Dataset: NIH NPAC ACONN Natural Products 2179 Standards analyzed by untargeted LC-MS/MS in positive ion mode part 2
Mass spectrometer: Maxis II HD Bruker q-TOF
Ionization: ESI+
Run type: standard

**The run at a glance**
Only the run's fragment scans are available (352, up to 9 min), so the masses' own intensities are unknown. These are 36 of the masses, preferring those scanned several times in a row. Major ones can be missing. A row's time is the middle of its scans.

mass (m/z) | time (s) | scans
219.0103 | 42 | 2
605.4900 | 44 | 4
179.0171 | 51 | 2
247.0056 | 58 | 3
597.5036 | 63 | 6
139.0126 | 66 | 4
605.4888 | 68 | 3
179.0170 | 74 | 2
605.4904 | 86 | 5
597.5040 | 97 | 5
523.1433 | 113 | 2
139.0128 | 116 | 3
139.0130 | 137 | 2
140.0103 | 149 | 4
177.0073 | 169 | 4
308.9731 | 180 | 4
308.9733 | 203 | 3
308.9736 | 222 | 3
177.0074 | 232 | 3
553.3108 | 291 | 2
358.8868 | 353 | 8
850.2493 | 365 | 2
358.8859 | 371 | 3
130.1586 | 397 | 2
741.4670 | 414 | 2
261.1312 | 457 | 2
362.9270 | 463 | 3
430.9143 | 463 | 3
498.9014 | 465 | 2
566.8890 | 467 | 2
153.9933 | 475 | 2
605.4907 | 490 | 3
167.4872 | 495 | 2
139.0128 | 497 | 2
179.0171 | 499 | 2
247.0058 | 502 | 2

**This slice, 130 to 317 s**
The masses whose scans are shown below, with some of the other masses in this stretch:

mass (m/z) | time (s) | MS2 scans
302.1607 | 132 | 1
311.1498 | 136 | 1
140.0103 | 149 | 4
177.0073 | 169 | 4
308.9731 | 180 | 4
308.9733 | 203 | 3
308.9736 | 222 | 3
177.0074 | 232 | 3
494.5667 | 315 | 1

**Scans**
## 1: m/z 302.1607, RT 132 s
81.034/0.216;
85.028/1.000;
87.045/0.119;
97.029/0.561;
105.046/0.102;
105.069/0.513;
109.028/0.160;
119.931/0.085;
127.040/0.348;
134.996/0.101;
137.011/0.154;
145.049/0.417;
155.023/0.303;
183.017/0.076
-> Ion formula C14H24NO6+; adduct and structure open.

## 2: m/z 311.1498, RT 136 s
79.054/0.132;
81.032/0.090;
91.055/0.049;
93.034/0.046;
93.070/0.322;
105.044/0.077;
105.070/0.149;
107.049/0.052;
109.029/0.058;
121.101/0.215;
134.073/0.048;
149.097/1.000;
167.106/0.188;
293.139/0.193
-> Ion formula C16H23O6+; adduct and structure open.
Candidates for C16H26O8 [M+H-2H2O]+, with the chance of each: CC(C)(O)C1CC=C(C(=O)OCC(O)C(O)C(O)C(O)C=O)CC1 9%; Eucalmaidin a, CC(C)(O)C1CC=C(C(=O)OCC2OC(O)C(O)C(O)C2O)CC1 5%; something else 86%

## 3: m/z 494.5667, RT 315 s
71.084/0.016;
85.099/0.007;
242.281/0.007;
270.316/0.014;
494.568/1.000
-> Ion formula C34H72N+; adduct and structure open.

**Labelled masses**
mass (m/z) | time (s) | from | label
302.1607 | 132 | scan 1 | C14H24NO6+
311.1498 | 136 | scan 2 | C16H23O6+
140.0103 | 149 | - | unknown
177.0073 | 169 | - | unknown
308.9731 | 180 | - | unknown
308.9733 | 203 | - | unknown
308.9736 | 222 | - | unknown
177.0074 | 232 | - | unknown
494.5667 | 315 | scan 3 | C34H72N+